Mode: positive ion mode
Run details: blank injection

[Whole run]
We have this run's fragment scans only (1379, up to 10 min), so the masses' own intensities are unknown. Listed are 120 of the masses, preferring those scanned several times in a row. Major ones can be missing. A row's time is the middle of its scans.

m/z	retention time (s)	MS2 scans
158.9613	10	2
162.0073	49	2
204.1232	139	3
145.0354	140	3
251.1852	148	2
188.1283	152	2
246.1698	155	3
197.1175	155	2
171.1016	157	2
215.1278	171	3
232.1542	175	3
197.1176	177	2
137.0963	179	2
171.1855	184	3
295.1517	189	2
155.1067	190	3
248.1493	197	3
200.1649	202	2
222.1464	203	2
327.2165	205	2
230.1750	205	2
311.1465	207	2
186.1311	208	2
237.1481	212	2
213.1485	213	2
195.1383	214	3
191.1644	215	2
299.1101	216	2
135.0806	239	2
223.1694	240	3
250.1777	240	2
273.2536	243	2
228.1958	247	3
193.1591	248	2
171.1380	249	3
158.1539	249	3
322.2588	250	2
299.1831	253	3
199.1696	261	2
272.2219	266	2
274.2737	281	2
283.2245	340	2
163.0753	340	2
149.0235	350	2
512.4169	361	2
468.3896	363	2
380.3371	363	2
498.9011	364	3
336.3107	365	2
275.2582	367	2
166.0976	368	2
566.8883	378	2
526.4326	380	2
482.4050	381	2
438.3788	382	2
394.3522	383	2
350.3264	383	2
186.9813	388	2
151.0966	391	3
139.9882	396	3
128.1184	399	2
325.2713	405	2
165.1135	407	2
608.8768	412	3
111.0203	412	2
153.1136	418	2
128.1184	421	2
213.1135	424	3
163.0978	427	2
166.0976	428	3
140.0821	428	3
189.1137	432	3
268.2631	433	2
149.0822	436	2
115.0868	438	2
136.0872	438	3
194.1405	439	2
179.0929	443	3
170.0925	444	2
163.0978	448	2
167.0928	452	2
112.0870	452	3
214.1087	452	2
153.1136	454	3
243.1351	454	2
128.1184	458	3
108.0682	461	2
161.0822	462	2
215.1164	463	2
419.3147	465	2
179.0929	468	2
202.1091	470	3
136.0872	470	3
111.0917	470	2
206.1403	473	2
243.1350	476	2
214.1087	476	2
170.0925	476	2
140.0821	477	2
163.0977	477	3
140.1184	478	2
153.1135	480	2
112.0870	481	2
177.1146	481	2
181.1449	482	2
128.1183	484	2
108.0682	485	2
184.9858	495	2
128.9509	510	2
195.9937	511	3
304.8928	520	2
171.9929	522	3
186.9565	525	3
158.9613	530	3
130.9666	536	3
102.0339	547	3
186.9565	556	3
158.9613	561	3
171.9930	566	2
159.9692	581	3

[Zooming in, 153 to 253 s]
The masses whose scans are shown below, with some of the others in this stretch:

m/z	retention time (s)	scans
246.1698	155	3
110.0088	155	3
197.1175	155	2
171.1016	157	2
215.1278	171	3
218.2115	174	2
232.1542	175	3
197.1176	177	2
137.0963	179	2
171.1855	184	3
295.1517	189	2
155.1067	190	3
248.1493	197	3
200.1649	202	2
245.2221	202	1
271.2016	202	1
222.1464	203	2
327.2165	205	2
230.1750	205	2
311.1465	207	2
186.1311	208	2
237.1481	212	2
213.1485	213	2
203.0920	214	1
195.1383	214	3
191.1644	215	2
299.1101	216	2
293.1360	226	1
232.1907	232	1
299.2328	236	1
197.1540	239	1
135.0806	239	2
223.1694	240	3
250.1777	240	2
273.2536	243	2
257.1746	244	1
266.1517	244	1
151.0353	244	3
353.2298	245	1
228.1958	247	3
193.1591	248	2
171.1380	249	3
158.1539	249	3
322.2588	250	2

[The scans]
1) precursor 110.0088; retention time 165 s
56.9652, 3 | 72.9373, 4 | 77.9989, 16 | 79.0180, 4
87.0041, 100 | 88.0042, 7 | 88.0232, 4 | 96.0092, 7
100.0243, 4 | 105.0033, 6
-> Reads as magnesium adduct ion (MgC3H4NO2+). (p = 0.94)

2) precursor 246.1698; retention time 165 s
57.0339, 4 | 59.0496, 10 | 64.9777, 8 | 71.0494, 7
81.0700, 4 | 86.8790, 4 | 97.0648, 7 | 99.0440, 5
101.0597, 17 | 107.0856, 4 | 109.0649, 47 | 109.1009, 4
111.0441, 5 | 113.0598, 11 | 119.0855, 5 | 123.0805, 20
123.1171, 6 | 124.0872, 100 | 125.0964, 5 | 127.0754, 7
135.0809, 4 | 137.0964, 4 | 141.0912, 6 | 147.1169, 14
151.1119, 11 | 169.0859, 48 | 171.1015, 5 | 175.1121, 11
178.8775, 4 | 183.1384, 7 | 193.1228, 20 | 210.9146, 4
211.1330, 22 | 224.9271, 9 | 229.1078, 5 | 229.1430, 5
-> Ion C12H24NO4+, likely [M+NH4]+ of C12H20O4; structure open. (p = 0.78).
Assigned peaks:
- m/z 229.1430 C12H21O4+ (loss of NH3)
- m/z 211.1330 C12H19O3+ (loss of H2O + NH3)
- m/z 193.1228 C12H17O2+ (loss of 2 H2O + NH3)
- m/z 183.1384 C11H19O2+ (loss of CH5NO2)
- m/z 175.1121 C12H15O+
- m/z 171.1015 C9H15O3+ (loss of C3H9NO)
- m/z 169.0859 C9H13O3+
- m/z 151.1119 C10H15O+
- m/z 147.1169 C11H15+
- m/z 141.0912 C8H13O2+
- m/z 137.0964 C9H13O+
- m/z 135.0809 C9H11O+
- m/z 127.0754 C7H11O2+
- m/z 125.0964 C8H13O+
- m/z 123.1171 C9H15+
- m/z 123.0805 C8H11O+
- m/z 119.0855 C9H11+
- m/z 113.0598 C6H9O2+
- m/z 111.0441 C6H7O2+
- m/z 109.1009 C8H13+
- m/z 109.0649 C7H9O+
- m/z 107.0856 C8H11+
- m/z 101.0597 C5H9O2+
- m/z 99.0440 C5H7O2+
- m/z 97.0648 C6H9O+
- m/z 81.0700 C6H9+
- m/z 71.0494 C4H7O+
- m/z 59.0496 C3H7O+
- m/z 57.0339 C3H5O+

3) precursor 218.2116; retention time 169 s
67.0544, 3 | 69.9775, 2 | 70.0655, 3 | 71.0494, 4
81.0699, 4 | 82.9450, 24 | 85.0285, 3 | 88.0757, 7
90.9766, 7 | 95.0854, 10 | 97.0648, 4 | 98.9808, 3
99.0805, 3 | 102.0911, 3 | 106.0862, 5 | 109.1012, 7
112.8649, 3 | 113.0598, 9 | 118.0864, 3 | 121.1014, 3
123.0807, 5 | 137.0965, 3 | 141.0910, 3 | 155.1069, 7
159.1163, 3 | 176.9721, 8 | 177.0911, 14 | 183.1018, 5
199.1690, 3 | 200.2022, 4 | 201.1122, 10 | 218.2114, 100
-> Tentative composition C12H28NO2+.

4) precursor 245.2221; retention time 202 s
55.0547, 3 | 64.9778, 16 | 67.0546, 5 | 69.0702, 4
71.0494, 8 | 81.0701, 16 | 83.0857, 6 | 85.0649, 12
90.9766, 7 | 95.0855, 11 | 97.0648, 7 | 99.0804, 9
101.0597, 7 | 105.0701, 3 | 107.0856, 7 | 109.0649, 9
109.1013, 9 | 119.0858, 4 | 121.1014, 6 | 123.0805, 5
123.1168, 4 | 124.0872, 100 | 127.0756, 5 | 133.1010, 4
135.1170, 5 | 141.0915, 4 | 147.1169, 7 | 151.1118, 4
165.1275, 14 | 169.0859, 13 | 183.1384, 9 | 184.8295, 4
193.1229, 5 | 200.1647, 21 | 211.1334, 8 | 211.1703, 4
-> Precursor loses C2H7N to 200.1647. By mass alone: 109.1013 C8H13+, 101.0597 C5H9O2+, 99.0804 C6H11O+, 95.0855 C7H11+, 85.0649 C5H9O+, 83.0857 C6H11+, 71.0494 C4H7O+.

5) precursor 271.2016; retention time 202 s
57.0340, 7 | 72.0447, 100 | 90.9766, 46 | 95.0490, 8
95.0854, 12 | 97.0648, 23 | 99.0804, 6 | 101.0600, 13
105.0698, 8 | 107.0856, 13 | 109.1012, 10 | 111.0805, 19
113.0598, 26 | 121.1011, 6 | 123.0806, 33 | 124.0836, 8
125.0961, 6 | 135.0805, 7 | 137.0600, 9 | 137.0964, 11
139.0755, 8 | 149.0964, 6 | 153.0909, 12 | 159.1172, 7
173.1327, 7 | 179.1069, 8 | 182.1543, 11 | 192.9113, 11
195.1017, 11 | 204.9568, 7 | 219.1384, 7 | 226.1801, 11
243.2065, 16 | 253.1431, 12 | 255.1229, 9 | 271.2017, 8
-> Precursor loses CO to 243.2065, CH3NO to 226.1801. By mass alone: 149.0964 C10H13O+, 137.0964 C9H13O+, 135.0805 C9H11O+, 125.0961 C8H13O+, 123.0806 C8H11O+, 121.1011 C9H13+, 113.0598 C6H9O2+, 111.0805 C7H11O+, 109.1012 C8H13+, 107.0856 C8H11+, 105.0698 C8H9+, 101.0600 C5H9O2+, 99.0804 C6H11O+, 97.0648 C6H9O+, 95.0854 C7H11+, 95.0490 C6H7O+, 72.0447 C3H6NO+, 57.0340 C3H5O+.

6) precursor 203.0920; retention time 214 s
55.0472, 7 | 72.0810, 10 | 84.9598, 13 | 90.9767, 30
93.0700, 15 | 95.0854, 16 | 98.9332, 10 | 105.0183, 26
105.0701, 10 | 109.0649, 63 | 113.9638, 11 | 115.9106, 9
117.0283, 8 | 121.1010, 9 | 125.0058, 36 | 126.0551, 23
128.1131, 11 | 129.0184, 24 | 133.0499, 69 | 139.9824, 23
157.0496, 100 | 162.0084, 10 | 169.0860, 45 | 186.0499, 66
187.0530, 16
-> Tentative composition C9H15O5+. A better scan would help confirm this. (p = 0.72).
Assigned peaks:
- m/z 157.0496 C7H9O4+ (loss of C2H6O)
- m/z 133.0499 C5H9O4+ (loss of C4H6O)
- m/z 129.0184 C5H5O4+ (loss of C4H10O)
- m/z 109.0649 C7H9O+ (loss of C2H6O4)
- m/z 105.0701 C8H9+
- m/z 105.0183 C3H5O4+ (loss of C6H10O)
- m/z 95.0854 C7H11+
- m/z 93.0700 C7H9+

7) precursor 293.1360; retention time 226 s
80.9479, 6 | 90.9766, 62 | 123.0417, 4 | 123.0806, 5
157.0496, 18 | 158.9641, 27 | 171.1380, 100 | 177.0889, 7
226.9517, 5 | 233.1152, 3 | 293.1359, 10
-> Tentative composition C14H22NaO5+. This ion alone may not settle the call. (p = 0.88).
Assigned peaks:
- m/z 293.1359 C14H22NaO5+ (precursor)
- m/z 177.0889 C9H14NaO2+
- m/z 171.1380 C10H19O2+
- m/z 157.0496 C7H9O4+
- m/z 123.0806 C8H11O+
- m/z 123.0417 C5H8NaO2+

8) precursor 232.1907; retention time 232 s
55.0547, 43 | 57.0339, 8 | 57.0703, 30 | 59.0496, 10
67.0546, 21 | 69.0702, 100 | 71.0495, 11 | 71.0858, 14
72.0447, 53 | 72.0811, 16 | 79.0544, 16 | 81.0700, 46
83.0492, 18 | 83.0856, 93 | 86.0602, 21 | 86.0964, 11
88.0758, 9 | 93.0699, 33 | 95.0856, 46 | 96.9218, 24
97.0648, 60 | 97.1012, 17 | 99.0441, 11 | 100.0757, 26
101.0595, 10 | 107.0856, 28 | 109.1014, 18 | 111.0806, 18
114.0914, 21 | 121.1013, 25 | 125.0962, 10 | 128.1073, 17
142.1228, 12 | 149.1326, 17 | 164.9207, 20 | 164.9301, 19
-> Ion C12H26NO3+, likely [M+H]+ of C12H25NO3; structure open. (p = 0.79).
Assigned peaks:
- m/z 149.1326 C11H17+
- m/z 142.1228 C8H16NO+ (loss of C4H10O2)
- m/z 128.1073 C7H14NO+
- m/z 125.0962 C8H13O+
- m/z 121.1013 C9H13+
- m/z 114.0914 C6H12NO+
- m/z 111.0806 C7H11O+
- m/z 109.1014 C8H13+
- m/z 107.0856 C8H11+
- m/z 101.0595 C5H9O2+
- m/z 100.0757 C5H10NO+
- m/z 99.0441 C5H7O2+
- m/z 97.1012 C7H13+
- m/z 97.0648 C6H9O+
- m/z 95.0856 C7H11+
- m/z 93.0699 C7H9+
- m/z 88.0758 C4H10NO+
- m/z 86.0964 C5H12N+
- m/z 86.0602 C4H8NO+
- m/z 83.0856 C6H11+
- m/z 83.0492 C5H7O+
- m/z 81.0700 C6H9+
- m/z 79.0544 C6H7+
- m/z 72.0811 C4H10N+
- m/z 72.0447 C3H6NO+
- m/z 71.0858 C5H11+
- m/z 71.0495 C4H7O+
- m/z 69.0702 C5H9+
- m/z 67.0546 C5H7+
- m/z 59.0496 C3H7O+
- m/z 57.0703 C4H9+
- m/z 57.0339 C3H5O+
- m/z 55.0547 C4H7+

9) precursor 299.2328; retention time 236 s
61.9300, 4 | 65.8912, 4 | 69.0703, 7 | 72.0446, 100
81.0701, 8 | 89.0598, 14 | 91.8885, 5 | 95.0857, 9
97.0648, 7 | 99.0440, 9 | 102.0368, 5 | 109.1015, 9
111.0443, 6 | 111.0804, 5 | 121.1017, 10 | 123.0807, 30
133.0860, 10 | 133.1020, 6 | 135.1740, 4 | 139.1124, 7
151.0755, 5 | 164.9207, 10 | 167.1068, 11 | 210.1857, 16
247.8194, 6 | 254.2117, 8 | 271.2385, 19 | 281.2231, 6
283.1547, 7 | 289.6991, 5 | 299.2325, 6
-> Ion C16H31N2O3+, likely [M+H]+ of C16H30N2O3; structure open. (p = 0.80).
Assigned peaks:
- m/z 299.2325 C16H31N2O3+ (precursor)
- m/z 281.2231 C16H29N2O2+ (loss of H2O)
- m/z 271.2385 C15H31N2O2+ (loss of CO)
- m/z 254.2117 C15H28NO2+ (loss of CH3NO)
- m/z 210.1857 C13H24NO+ (loss of C3H7NO2)
- m/z 167.1068 C10H15O2+
- m/z 151.0755 C9H11O2+
- m/z 139.1124 C9H15O+
- m/z 133.1020 C10H13+
- m/z 123.0807 C8H11O+
- m/z 121.1017 C9H13+
- m/z 111.0804 C7H11O+
- m/z 111.0443 C6H7O2+
- m/z 109.1015 C8H13+
- m/z 99.0440 C5H7O2+
- m/z 97.0648 C6H9O+
- m/z 95.0857 C7H11+
- m/z 81.0701 C6H9+
- m/z 72.0446 C3H6NO+
- m/z 69.0703 C5H9+

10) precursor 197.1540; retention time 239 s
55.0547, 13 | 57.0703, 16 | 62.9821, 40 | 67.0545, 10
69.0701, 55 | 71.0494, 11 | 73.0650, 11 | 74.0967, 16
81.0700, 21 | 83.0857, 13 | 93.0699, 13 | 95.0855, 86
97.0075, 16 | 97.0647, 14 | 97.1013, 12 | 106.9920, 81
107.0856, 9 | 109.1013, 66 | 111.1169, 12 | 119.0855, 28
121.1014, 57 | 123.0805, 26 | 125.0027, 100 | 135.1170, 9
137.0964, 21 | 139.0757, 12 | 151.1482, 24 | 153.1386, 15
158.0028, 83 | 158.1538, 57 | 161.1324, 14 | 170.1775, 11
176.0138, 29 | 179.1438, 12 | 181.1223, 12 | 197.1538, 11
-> Composition C12H21O2+; not identified further. (p = 1.00).
Assigned peaks:
- m/z 197.1538 C12H21O2+ (precursor)
- m/z 181.1223 C11H17O2+ (loss of CH4)
- m/z 179.1438 C12H19O+ (loss of H2O)
- m/z 161.1324 C12H17+ (loss of 2 H2O)
- m/z 151.1482 C11H19+ (loss of CH2O2)
- m/z 139.0757 C8H11O2+ (loss of C4H10)
- m/z 137.0964 C9H13O+ (loss of C3H8O)
- m/z 135.1170 C10H15+ (loss of C2H6O2)
- m/z 123.0805 C8H11O+ (loss of C4H10O)
- m/z 121.1014 C9H13+ (loss of C3H8O2)
- m/z 119.0855 C9H11+
- m/z 111.1169 C8H15+ (loss of C4H6O2)
- m/z 109.1013 C8H13+ (loss of C4H8O2)
- m/z 107.0856 C8H11+ (loss of C4H10O2)
- m/z 97.1013 C7H13+
- m/z 97.0647 C6H9O+
- m/z 95.0855 C7H11+
- m/z 93.0699 C7H9+
- m/z 83.0857 C6H11+
- m/z 81.0700 C6H9+
- m/z 73.0650 C4H9O+
- m/z 71.0494 C4H7O+
- m/z 69.0701 C5H9+
- m/z 67.0545 C5H7+
- m/z 57.0703 C4H9+
- m/z 55.0547 C4H7+

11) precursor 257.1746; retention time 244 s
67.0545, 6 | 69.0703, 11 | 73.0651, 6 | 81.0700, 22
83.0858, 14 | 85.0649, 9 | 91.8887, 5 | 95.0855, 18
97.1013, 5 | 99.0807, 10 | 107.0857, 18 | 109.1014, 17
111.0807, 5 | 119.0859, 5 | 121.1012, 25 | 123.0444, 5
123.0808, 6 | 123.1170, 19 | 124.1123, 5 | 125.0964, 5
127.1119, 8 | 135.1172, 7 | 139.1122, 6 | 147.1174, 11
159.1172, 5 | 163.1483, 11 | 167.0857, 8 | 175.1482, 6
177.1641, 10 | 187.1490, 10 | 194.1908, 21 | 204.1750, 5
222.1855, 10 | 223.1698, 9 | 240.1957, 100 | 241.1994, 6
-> Tentative composition C14H25O4+. This spectrum alone may not be enough to confirm it. (p = 0.67).
Assigned peaks:
- m/z 177.1641 C13H21+ (loss of CH4O4)
- m/z 175.1482 C13H19+
- m/z 163.1483 C12H19+ (loss of C2H6O4)
- m/z 159.1172 C12H15+
- m/z 147.1174 C11H15+
- m/z 139.1122 C9H15O+
- m/z 135.1172 C10H15+
- m/z 127.1119 C8H15O+
- m/z 125.0964 C8H13O+
- m/z 123.1170 C9H15+
- m/z 123.0808 C8H11O+
- m/z 123.0444 C7H7O2+
- m/z 121.1012 C9H13+
- m/z 119.0859 C9H11+
- m/z 111.0807 C7H11O+
- m/z 109.1014 C8H13+
- m/z 107.0857 C8H11+
- m/z 99.0807 C6H11O+
- m/z 97.1013 C7H13+
- m/z 95.0855 C7H11+
- m/z 85.0649 C5H9O+
- m/z 83.0858 C6H11+
- m/z 81.0700 C6H9+
- m/z 73.0651 C4H9O+
- m/z 69.0703 C5H9+
- m/z 67.0545 C5H7+

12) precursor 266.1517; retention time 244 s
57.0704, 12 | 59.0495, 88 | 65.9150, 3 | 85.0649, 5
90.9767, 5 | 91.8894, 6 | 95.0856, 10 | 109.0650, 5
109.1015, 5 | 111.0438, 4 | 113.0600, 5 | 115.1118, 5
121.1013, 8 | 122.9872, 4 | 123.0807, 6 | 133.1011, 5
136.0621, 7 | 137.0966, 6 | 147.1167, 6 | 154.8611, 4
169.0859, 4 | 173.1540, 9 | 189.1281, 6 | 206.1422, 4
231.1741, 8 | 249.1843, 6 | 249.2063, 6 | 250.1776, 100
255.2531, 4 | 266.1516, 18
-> Composition C13H25KNO2+; not identified further. This ion alone may not settle the call.

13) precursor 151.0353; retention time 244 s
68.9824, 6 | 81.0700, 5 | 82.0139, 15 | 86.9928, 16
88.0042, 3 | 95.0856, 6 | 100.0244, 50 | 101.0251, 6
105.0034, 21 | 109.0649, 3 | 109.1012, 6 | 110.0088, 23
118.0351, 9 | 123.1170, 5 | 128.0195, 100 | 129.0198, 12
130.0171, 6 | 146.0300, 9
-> Reads as magnesium adduct ion (MgC5H7N2O2+). (p = 0.79)

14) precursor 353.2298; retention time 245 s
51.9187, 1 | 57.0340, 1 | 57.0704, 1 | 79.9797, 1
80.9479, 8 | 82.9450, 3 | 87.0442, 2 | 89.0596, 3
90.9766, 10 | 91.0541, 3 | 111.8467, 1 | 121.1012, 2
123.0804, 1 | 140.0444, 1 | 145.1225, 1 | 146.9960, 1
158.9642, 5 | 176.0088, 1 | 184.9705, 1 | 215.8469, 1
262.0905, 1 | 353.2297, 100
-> Tentative composition C18H34NaO5+. A better scan would help confirm this.

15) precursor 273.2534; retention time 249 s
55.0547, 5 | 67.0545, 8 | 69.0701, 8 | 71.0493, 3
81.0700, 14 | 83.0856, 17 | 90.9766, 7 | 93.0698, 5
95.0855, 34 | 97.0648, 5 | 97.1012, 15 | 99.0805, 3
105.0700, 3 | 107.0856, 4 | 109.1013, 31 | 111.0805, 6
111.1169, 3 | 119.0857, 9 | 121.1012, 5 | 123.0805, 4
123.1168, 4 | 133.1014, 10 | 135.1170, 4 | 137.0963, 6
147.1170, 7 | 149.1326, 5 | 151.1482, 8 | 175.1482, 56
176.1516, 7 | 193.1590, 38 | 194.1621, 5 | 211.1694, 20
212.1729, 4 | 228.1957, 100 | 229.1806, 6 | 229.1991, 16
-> Formula candidates: C15H33N2O2+ 0.11. Precursor loses C2H7N to 228.1957. By mass alone: 151.1482 C11H19+, 109.1013 C8H13+, 97.1012 C7H13+, 95.0855 C7H11+, 83.0856 C6H11+, 81.0700 C6H9+, 69.0701 C5H9+, 67.0545 C5H7+, 55.0547 C4H7+.

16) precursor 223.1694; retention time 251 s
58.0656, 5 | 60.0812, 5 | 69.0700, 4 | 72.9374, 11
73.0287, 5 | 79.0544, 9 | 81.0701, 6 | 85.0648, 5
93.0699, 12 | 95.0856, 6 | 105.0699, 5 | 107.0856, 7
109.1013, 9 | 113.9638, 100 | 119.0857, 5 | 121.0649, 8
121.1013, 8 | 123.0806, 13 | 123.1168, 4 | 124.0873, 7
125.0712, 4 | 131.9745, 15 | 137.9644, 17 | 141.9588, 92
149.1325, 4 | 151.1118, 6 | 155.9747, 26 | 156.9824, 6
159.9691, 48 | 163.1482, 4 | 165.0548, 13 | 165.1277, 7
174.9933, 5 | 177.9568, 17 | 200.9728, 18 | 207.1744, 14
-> Ion C14H23O2+, likely [M+H]+ of C14H22O2; structure open. Some main peaks are unassigned, so the spectrum may be mixed.

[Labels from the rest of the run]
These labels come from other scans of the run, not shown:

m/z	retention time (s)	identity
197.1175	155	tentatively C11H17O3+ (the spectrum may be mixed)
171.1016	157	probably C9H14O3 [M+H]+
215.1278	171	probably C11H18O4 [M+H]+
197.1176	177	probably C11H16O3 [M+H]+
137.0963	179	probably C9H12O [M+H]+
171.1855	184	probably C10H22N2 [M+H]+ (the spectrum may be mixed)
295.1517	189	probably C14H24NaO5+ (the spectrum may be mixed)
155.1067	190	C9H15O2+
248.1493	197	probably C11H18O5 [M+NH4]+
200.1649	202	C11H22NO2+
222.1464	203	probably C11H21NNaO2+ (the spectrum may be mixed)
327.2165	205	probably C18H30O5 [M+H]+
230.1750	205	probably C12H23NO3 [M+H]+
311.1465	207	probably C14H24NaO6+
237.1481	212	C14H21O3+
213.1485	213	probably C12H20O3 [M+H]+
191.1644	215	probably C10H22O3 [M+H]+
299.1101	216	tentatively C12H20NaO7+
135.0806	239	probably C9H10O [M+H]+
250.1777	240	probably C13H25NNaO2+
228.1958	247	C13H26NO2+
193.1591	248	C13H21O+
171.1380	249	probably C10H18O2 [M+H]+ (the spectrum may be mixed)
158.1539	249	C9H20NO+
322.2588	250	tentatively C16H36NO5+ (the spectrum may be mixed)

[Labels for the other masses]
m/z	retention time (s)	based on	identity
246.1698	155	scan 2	probably C12H20O4 [M+NH4]+
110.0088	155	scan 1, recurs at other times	probably a magnesium adduct ion (perhaps background, or a peak's tail)
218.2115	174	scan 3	tentatively C12H28NO2+
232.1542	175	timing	probably [M+NH4]+ of the molecule that gives 215.1278 (C11H18O4)
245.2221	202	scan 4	unlabelled
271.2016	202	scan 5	unlabelled
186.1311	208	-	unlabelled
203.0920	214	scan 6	tentatively C9H15O5+
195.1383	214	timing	probably [M+H-H2O]+ of the molecule that gives 213.1485 (C12H20O3)
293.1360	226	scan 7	tentatively C14H22NaO5+
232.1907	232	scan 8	probably C12H25NO3 [M+H]+
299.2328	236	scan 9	probably C16H30N2O3 [M+H]+
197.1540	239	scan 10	C12H21O2+
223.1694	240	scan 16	probably C14H22O2 [M+H]+ (the spectrum may be mixed)
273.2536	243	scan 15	unlabelled
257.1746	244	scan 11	tentatively C14H25O4+
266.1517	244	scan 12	probably C13H25KNO2+
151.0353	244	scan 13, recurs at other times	probably a magnesium adduct ion (perhaps background, or a peak's tail)
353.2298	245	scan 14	tentatively C18H34NaO5+

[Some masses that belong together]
- At 171 s, 2 masses probably come from one molecule, C11H18O4: 215.1278 [M+H]+ and 232.1542 [M+NH4]+.
- At 213 s, 2 masses probably come from one molecule, C12H20O3: 213.1485 [M+H]+ and 195.1383 [M+H-H2O]+.